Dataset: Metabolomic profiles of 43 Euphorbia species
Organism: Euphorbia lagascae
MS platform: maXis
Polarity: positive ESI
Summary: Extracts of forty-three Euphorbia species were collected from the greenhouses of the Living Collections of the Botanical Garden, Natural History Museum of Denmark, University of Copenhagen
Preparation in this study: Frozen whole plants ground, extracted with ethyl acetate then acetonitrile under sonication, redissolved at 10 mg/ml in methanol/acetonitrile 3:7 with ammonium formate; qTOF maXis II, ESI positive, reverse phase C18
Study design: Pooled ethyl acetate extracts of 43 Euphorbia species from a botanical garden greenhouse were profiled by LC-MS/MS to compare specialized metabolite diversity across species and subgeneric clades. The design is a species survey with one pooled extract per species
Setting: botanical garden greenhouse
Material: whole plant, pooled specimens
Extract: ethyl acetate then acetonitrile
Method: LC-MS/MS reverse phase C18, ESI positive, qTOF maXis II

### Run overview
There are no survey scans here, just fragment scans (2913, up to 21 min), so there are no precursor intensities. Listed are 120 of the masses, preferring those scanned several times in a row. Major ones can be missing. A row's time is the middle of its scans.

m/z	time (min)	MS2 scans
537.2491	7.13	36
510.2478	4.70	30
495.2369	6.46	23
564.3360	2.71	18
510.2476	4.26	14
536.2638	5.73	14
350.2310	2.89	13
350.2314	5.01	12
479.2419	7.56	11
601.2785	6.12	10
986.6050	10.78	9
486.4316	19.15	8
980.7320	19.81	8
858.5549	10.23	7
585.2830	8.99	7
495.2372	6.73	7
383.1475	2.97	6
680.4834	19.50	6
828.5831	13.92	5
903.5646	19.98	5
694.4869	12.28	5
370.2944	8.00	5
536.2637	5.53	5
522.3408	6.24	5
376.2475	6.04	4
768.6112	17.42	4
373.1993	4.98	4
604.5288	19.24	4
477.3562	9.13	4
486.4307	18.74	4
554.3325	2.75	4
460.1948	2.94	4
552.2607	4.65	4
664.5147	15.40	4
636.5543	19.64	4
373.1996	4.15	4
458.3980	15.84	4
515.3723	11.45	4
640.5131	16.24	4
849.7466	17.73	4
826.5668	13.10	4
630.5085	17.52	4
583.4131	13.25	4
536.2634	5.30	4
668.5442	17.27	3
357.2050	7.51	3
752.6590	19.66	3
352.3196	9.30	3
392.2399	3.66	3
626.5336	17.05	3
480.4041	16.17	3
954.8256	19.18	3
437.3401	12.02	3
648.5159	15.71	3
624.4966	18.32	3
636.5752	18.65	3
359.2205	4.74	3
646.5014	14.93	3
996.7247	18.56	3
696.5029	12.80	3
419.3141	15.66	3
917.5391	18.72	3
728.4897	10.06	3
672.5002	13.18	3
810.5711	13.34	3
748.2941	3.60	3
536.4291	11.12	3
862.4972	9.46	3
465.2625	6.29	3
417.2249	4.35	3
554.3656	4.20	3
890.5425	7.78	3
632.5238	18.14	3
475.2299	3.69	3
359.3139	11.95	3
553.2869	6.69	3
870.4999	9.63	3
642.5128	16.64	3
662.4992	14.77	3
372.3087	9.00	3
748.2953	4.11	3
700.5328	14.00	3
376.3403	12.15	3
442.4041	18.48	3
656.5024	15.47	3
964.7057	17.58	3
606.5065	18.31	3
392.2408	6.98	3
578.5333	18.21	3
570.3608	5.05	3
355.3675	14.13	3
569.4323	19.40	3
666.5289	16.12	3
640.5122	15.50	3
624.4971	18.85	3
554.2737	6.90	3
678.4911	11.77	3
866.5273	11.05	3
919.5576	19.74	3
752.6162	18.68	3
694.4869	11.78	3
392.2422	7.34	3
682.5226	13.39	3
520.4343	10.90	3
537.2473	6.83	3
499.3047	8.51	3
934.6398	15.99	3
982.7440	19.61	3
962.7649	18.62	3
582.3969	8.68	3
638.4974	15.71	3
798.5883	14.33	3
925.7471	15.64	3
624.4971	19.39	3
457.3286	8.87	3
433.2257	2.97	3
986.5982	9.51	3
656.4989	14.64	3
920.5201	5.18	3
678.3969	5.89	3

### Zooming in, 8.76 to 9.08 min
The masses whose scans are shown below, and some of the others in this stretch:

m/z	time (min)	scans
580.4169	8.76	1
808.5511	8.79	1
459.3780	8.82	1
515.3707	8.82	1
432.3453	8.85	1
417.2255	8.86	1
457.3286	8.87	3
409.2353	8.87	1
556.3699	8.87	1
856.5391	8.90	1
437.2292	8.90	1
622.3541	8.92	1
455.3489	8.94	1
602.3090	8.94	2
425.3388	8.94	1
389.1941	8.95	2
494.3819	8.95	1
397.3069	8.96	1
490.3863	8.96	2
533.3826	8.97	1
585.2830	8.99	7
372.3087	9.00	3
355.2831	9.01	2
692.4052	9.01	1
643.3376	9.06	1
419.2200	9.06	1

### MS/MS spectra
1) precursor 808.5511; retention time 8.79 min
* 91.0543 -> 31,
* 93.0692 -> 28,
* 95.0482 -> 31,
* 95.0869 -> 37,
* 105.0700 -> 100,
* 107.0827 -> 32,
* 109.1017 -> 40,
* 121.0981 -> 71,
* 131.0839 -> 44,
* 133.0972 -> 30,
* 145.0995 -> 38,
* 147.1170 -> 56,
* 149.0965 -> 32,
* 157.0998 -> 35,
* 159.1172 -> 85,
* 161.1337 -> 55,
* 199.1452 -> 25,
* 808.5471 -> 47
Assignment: Fragments with one fitting formula: 157.0998 C12H13+, 145.0995 C11H13+, 131.0839 C10H11+, 93.0692 C7H9+, 91.0543 C7H7+. Commonly read as 91.0543 (benzyl or tropylium), though other structures fit.

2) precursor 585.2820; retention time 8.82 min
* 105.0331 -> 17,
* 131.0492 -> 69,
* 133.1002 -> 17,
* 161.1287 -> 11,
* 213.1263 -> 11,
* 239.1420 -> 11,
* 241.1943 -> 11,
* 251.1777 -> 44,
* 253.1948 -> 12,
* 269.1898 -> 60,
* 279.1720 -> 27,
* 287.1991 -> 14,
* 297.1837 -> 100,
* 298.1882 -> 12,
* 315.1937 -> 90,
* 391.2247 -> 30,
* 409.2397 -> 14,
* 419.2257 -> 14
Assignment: C36H41O7+; most likely C36H40O7 as [M+H]+. No structure assigned. (p = 0.88). Class: Prenol lipids.
Peaks:
105.0331: C7H5O+
213.1263: C15H17O+
239.1420: C17H19O+
241.1943: C18H25+
251.1777: C19H23+
279.1720: C20H23O+
287.1991: C19H27O2+
297.1837: C20H25O2+
315.1937: C20H27O3+
391.2247: C26H31O3+

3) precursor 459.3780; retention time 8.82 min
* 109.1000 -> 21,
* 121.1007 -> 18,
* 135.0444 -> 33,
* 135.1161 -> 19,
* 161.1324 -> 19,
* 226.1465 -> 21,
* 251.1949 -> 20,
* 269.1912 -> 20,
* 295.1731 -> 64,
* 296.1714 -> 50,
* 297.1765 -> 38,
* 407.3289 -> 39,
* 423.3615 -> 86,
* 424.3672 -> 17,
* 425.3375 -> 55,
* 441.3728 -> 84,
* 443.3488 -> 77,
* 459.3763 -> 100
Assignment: Fragments with one fitting formula: 109.1000 C8H13+.

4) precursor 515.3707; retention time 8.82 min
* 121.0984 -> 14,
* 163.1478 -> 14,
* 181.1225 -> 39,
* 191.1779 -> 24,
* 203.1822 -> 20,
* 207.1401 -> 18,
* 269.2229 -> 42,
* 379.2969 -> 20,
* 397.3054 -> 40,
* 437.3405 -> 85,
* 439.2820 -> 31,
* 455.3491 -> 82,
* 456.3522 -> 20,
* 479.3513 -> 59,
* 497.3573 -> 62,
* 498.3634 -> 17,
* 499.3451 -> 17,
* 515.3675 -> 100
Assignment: Ion formula C32H51O5+; adduct and structure open. (p = 0.93).
Peaks:
163.1478: C12H19+
191.1779: C14H23+
269.2229: C20H29+
379.2969: C27H39O+
397.3054: C27H41O2+
437.3405: C30H45O2+ (C2H6O3 lost)
455.3491: C30H47O3+ (C2H4O2 lost)
497.3573: C32H49O4+ (H2O lost)
515.3675: precursor

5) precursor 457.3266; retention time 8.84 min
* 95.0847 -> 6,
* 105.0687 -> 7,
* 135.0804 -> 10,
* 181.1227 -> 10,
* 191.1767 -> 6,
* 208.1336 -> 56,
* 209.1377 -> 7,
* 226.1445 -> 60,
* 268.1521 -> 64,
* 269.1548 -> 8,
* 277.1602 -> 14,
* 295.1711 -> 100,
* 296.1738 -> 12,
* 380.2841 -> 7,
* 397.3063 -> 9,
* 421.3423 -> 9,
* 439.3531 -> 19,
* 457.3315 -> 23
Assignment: Fragments with one fitting formula: 105.0687 C8H9+, 95.0847 C7H11+.

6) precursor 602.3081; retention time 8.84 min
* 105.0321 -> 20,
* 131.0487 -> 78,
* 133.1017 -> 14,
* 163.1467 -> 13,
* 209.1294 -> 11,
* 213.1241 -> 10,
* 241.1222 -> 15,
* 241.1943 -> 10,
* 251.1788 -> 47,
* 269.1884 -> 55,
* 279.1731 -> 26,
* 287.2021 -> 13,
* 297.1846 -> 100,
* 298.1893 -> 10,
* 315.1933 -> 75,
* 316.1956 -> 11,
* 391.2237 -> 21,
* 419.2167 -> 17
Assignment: Comes out with scan 2, and the two masses fit one molecule, C36H40O7, as [M+H]+ there and [M+NH4]+ here. So this ion is probably C36H44NO7+.
Peaks:
105.0321: C7H5O+
131.0487: C9H7O+
163.1467: C12H19+
241.1943: C18H25+
251.1788: C19H23+
269.1884: C19H25O+
279.1731: C20H23O+
315.1933: C20H27O3+
391.2237: C26H31O3+
419.2167: C27H31O4+
Structure candidates for C36H40O7 [M+NH4]+, most likely first:
latilagascene D, CC1=CC2C(CCC3(C)OC3C3C(O)C(COC(=O)c4ccccc4)CC3(OC(=O)C=Cc3ccccc3)C1=O)C2(C)C, p=0.29
none of these, p=0.71

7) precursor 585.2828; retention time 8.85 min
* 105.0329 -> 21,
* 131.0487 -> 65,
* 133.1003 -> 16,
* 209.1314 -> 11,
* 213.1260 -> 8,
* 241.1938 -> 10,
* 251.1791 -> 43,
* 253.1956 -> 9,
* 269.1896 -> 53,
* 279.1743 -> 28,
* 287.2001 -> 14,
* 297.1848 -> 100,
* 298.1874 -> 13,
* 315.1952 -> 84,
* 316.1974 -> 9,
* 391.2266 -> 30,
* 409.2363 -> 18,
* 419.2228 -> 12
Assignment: Ion formula C36H41O7+; adduct and structure open. This ion alone may not settle the call.

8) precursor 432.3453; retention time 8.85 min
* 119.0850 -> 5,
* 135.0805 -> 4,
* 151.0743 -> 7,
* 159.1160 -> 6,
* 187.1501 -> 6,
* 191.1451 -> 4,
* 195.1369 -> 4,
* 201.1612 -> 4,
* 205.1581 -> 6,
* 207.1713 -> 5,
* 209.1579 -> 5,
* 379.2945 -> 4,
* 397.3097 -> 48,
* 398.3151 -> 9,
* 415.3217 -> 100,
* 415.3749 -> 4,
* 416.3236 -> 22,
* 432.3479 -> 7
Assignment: Best ion formula, uncertain: C27H46NO3+. This ion alone may not settle the call.

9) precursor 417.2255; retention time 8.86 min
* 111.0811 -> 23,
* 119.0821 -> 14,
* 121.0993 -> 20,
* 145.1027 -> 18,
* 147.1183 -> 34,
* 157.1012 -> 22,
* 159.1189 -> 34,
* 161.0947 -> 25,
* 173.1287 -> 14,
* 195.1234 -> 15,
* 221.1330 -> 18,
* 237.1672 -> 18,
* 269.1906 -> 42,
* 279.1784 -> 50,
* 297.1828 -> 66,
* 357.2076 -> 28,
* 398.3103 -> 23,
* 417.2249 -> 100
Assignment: Ion formula C24H33O6+; adduct and structure open.

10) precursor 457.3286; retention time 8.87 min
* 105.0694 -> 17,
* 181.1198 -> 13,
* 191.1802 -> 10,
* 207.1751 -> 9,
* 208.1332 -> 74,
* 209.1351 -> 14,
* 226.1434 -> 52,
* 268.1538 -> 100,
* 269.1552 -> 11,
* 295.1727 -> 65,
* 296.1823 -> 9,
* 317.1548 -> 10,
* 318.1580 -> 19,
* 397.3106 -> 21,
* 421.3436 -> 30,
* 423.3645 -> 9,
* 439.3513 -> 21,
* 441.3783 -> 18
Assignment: Best ion formula, uncertain: C29H45O4+. A better scan would help confirm this. Some main peaks are unassigned, so the spectrum may be mixed.

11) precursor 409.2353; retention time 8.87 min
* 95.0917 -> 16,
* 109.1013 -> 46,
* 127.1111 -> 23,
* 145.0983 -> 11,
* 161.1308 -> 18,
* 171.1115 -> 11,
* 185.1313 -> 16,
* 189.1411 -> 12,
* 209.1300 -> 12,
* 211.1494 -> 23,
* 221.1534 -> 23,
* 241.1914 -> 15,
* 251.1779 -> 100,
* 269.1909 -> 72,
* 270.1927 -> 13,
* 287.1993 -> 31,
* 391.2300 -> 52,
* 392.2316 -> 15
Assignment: Fragments with one fitting formula: 127.1111 C8H15O+.

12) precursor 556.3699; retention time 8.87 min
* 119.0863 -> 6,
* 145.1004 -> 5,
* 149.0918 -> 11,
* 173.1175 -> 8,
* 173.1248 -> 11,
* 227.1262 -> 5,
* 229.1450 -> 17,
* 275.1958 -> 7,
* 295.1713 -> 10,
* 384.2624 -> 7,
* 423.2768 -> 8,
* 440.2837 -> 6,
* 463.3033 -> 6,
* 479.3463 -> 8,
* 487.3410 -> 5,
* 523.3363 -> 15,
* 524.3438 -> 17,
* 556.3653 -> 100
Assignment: Fragments with one fitting formula: 145.1004 C11H13+.

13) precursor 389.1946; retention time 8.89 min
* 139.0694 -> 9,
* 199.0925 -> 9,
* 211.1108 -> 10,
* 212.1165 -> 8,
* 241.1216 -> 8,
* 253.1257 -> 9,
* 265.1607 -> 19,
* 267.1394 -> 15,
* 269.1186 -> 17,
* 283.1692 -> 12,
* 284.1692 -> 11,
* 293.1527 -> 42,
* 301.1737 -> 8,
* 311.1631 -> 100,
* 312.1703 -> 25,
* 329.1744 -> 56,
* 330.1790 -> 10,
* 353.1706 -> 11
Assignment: Best ion formula, uncertain: C22H29O6+. This spectrum alone may not be enough to confirm it. (p = 0.69).
Peaks:
211.1108: C15H15O+
241.1216: C16H17O2+
293.1527: C20H21O2+
311.1631: C20H23O3+ (C2H6O3 lost)
312.1703: C20H24O3+•
353.1706: C22H25O4+ (2 H2O lost)

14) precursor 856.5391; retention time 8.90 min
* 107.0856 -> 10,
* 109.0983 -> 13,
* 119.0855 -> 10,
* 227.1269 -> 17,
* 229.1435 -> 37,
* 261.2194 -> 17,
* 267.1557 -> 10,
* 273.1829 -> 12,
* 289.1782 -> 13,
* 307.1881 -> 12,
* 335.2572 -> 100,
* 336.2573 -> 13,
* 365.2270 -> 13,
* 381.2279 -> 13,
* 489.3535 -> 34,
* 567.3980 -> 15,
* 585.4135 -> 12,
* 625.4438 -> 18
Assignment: Fragments with one fitting formula: 119.0855 C9H11+, 107.0856 C8H11+.

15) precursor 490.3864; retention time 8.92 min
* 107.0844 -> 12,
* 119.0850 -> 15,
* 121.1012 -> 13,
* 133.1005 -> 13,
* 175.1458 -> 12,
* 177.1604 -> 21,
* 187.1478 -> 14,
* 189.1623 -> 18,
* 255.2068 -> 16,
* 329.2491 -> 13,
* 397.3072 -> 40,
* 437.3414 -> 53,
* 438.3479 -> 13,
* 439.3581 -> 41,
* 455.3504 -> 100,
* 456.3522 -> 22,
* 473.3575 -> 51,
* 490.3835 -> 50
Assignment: C30H52NO4+; most likely C30H48O4 as [M+NH4]+. No structure assigned. A better scan would help confirm this. (p = 0.88).
Peaks:
107.0844: C8H11+
119.0850: C9H11+
175.1458: C13H19+
189.1623: C14H21+
397.3072: C27H41O2+
438.3479: C30H46O2+•
455.3504: C30H47O3+ (H2O + NH3 lost)
473.3575: C30H49O4+ (NH3 lost)
490.3835: precursor

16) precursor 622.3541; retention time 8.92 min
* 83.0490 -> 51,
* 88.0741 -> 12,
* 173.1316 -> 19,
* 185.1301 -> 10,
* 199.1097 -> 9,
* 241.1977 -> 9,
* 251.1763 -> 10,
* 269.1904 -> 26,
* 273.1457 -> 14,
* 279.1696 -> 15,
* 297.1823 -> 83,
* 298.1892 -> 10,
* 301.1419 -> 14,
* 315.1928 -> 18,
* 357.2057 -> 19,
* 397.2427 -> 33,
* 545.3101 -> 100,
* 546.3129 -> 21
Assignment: Fragments with one fitting formula: 173.1316 C13H17+, 83.0490 C5H7O+.

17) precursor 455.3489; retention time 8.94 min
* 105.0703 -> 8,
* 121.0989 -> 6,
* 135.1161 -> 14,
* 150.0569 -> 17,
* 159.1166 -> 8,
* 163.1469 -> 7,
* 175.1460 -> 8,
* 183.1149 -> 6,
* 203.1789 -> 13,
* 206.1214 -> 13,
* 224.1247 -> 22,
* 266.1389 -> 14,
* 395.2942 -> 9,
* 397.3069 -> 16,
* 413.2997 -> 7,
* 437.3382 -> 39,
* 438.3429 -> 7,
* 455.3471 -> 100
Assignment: Best ion formula, uncertain: C30H47O3+.

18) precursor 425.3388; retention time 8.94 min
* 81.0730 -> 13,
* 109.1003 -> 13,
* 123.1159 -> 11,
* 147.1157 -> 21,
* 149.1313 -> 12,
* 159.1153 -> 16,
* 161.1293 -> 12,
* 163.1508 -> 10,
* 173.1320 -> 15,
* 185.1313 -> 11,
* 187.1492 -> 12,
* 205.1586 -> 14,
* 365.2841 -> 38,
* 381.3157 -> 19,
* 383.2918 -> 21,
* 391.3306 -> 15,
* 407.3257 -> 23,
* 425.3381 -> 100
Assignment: Ion formula C29H45O2+; adduct and structure open.

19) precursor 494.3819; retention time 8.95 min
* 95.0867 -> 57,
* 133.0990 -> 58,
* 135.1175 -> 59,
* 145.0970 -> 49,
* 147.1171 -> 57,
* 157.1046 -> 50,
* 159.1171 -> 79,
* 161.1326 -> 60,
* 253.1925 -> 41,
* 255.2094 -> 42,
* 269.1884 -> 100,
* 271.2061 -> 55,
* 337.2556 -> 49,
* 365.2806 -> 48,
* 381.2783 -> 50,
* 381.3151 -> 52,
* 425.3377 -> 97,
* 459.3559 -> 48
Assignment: Ion formula C29H52NO5+; adduct and structure open.

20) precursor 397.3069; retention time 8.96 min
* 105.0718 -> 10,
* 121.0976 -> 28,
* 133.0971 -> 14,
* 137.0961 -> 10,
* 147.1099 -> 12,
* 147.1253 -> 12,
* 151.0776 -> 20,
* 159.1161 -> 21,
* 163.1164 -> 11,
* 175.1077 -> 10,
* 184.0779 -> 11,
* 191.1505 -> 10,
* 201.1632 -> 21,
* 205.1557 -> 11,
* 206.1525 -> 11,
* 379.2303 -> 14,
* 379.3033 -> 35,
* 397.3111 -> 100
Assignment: Fragments with one fitting formula: 159.1161 C12H15+.

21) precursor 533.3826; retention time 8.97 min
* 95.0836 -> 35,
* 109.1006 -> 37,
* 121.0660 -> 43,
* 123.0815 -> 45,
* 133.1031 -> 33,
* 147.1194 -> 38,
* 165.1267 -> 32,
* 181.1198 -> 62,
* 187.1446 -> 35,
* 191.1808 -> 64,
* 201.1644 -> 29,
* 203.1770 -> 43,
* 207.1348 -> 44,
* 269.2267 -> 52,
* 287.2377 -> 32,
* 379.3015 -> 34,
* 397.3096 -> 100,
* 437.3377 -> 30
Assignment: Fragments with one fitting formula: 165.1267 C11H17O+, 109.1006 C8H13+.

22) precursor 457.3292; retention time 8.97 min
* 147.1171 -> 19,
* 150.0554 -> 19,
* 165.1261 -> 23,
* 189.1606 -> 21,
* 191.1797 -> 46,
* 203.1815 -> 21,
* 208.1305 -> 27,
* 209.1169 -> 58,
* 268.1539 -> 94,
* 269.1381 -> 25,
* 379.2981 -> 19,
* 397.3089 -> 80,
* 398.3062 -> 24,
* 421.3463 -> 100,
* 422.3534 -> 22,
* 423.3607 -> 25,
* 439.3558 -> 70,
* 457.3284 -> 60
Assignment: Best ion formula, uncertain: C29H45O4+.

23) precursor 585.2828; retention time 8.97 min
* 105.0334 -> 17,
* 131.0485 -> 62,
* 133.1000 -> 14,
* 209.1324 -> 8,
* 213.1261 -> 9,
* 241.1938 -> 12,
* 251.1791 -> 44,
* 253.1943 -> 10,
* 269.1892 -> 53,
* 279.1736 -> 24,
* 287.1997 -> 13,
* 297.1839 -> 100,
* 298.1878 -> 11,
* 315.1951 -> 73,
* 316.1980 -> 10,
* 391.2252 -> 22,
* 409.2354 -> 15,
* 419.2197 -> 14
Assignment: C36H41O7+; most likely C36H40O7 as [M+H]+. No structure assigned. (p = 0.89). Class: Prenol lipids.
Peaks:
105.0334: C7H5O+
131.0485: C9H7O+
213.1261: C15H17O+
241.1938: C18H25+
253.1943: C19H25+
269.1892: C19H25O+
279.1736: C20H23O+
287.1997: C19H27O2+
297.1839: C20H25O2+
391.2252: C26H31O3+
409.2354: C26H33O4+
419.2197: C27H31O4+

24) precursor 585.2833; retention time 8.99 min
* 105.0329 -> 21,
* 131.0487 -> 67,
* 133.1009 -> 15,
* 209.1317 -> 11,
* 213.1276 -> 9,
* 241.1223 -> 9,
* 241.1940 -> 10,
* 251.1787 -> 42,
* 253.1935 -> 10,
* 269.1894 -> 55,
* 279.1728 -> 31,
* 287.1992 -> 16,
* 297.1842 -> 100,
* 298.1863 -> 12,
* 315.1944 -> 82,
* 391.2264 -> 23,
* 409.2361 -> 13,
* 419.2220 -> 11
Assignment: C36H41O7+; most likely C36H40O7 as [M+H]+. No structure assigned. (p = 0.89). Class: Prenol lipids.
Peaks:
105.0329: C7H5O+
131.0487: C9H7O+
209.1317: C16H17+
241.1940: C18H25+
251.1787: C19H23+
253.1935: C19H25+
269.1894: C19H25O+
279.1728: C20H23O+
287.1992: C19H27O2+
297.1842: C20H25O2+
315.1944: C20H27O3+
409.2361: C26H33O4+

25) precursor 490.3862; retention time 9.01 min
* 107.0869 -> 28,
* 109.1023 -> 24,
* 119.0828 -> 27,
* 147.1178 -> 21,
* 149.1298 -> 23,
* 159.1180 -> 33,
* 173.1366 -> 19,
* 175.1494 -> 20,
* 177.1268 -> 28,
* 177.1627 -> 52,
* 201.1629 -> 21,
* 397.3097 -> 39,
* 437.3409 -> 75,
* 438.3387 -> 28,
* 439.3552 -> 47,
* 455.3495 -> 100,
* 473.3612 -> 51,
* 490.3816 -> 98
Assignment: Not annotated.

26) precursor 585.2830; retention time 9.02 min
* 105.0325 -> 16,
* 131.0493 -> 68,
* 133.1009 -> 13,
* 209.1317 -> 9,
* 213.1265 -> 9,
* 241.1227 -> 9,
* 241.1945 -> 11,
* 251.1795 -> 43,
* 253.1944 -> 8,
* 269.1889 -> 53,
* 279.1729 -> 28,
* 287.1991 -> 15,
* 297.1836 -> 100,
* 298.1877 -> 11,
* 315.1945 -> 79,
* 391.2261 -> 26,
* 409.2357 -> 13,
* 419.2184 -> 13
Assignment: C36H41O7+; most likely C36H40O7 as [M+H]+. No structure assigned. (p = 0.89). Class: Prenol lipids.
Peaks:
105.0325: C7H5O+
209.1317: C16H17+
213.1265: C15H17O+
241.1945: C18H25+
253.1944: C19H25+
269.1889: C19H25O+
279.1729: C20H23O+
287.1991: C19H27O2+
297.1836: C20H25O2+
315.1945: C20H27O3+
409.2357: C26H33O4+
419.2184: C27H31O4+

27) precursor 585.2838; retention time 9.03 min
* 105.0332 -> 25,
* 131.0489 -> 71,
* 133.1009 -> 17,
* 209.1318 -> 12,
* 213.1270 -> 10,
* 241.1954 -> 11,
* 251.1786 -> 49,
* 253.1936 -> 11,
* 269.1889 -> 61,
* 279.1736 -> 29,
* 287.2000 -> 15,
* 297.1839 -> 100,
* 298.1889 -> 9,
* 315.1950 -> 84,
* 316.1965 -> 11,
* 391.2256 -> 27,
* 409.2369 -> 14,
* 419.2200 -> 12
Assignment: C36H41O7+; most likely C36H40O7 as [M+H]+. No structure assigned. (p = 0.89). Class: Prenol lipids.
Peaks:
105.0332: C7H5O+
131.0489: C9H7O+
209.1318: C16H17+
213.1270: C15H17O+
251.1786: C19H23+
253.1936: C19H25+
269.1889: C19H25O+
279.1736: C20H23O+
287.2000: C19H27O2+
297.1839: C20H25O2+
391.2256: C26H31O3+
419.2200: C27H31O4+

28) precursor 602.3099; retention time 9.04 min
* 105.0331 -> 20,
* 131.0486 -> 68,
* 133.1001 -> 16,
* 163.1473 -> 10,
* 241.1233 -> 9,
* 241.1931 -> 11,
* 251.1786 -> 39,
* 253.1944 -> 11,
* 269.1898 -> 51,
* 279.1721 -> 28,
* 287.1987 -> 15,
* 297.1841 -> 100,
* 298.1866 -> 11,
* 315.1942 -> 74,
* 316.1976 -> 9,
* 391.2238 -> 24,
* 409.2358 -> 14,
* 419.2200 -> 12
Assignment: This mass peaks at the same time as that of scan 2, and together they fit one molecule, C36H40O7, as [M+H]+ there and [M+NH4]+ here. So this ion is probably C36H44NO7+.
Peaks:
105.0331: C7H5O+
131.0486: C9H7O+
163.1473: C12H19+
241.1931: C18H25+
251.1786: C19H23+
253.1944: C19H25+
279.1721: C20H23O+
287.1987: C19H27O2+
297.1841: C20H25O2+
315.1942: C20H27O3+
391.2238: C26H31O3+
409.2358: C26H33O4+
419.2200: C27H31O4+
Structure candidates for C36H40O7 [M+NH4]+, most likely first:
latilagascene D, CC1=CC2C(CCC3(C)OC3C3C(O)C(COC(=O)c4ccccc4)CC3(OC(=O)C=Cc3ccccc3)C1=O)C2(C)C, p=0.29
none of these, p=0.71

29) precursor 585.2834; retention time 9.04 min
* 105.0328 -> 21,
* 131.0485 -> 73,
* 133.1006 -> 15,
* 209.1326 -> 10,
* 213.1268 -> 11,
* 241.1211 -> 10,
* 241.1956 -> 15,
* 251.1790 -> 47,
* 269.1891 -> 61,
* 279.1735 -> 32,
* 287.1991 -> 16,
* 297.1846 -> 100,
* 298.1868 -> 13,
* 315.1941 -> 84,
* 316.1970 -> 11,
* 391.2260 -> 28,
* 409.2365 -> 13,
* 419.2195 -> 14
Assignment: C36H41O7+; most likely C36H40O7 as [M+H]+. No structure assigned. (p = 0.89). Class: Prenol lipids.
Peaks:
105.0328: C7H5O+
131.0485: C9H7O+
213.1268: C15H17O+
241.1211: C16H17O2+
269.1891: C19H25O+
279.1735: C20H23O+
287.1991: C19H27O2+
315.1941: C20H27O3+
391.2260: C26H31O3+
419.2195: C27H31O4+

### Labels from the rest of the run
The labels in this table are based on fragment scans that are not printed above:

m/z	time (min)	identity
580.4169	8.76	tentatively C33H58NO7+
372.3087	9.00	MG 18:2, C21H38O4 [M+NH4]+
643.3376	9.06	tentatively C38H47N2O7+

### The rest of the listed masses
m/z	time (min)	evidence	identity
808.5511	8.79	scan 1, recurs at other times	unassigned (perhaps background, or a peak's tail)
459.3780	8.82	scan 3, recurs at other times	unassigned (perhaps background, or a peak's tail)
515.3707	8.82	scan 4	C32H51O5+
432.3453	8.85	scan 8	tentatively C27H46NO3+
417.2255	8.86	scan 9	probably C24H33O6+
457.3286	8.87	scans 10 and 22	tentatively C29H45O4+ (the spectrum may be mixed)
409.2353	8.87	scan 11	unassigned
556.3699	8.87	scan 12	unassigned
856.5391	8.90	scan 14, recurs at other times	unassigned (perhaps background, or a peak's tail)
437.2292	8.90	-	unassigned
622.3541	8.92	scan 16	unassigned
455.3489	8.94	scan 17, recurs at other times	tentatively C30H47O3+ (perhaps background, or a peak's tail)
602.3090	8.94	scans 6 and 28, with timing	probably [M+NH4]+ of the molecule that gives 585.2830 (C36H40O7)
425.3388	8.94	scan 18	probably C29H45O2+
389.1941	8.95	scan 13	tentatively C22H29O6+
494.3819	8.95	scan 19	probably C29H52NO5+
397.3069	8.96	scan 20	unassigned
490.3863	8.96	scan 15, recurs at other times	probably C30H48O4 [M+NH4]+ (perhaps background, or a peak's tail)
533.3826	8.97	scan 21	unassigned
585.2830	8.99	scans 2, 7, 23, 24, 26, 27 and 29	probably C36H40O7 [M+H]+
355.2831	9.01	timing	probably [M+H]+ of the molecule that gives 372.3087 (MG 18:2)
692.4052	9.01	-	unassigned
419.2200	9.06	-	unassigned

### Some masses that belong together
- At 8.99 min, 2 masses probably come from one molecule, C36H40O7: 585.2830 [M+H]+ and 602.3090 [M+NH4]+.
- At 9.00 min, 2 masses probably come from one molecule, MG 18:2 (C21H38O4): 372.3087 [M+NH4]+ and 355.2831 [M+H]+.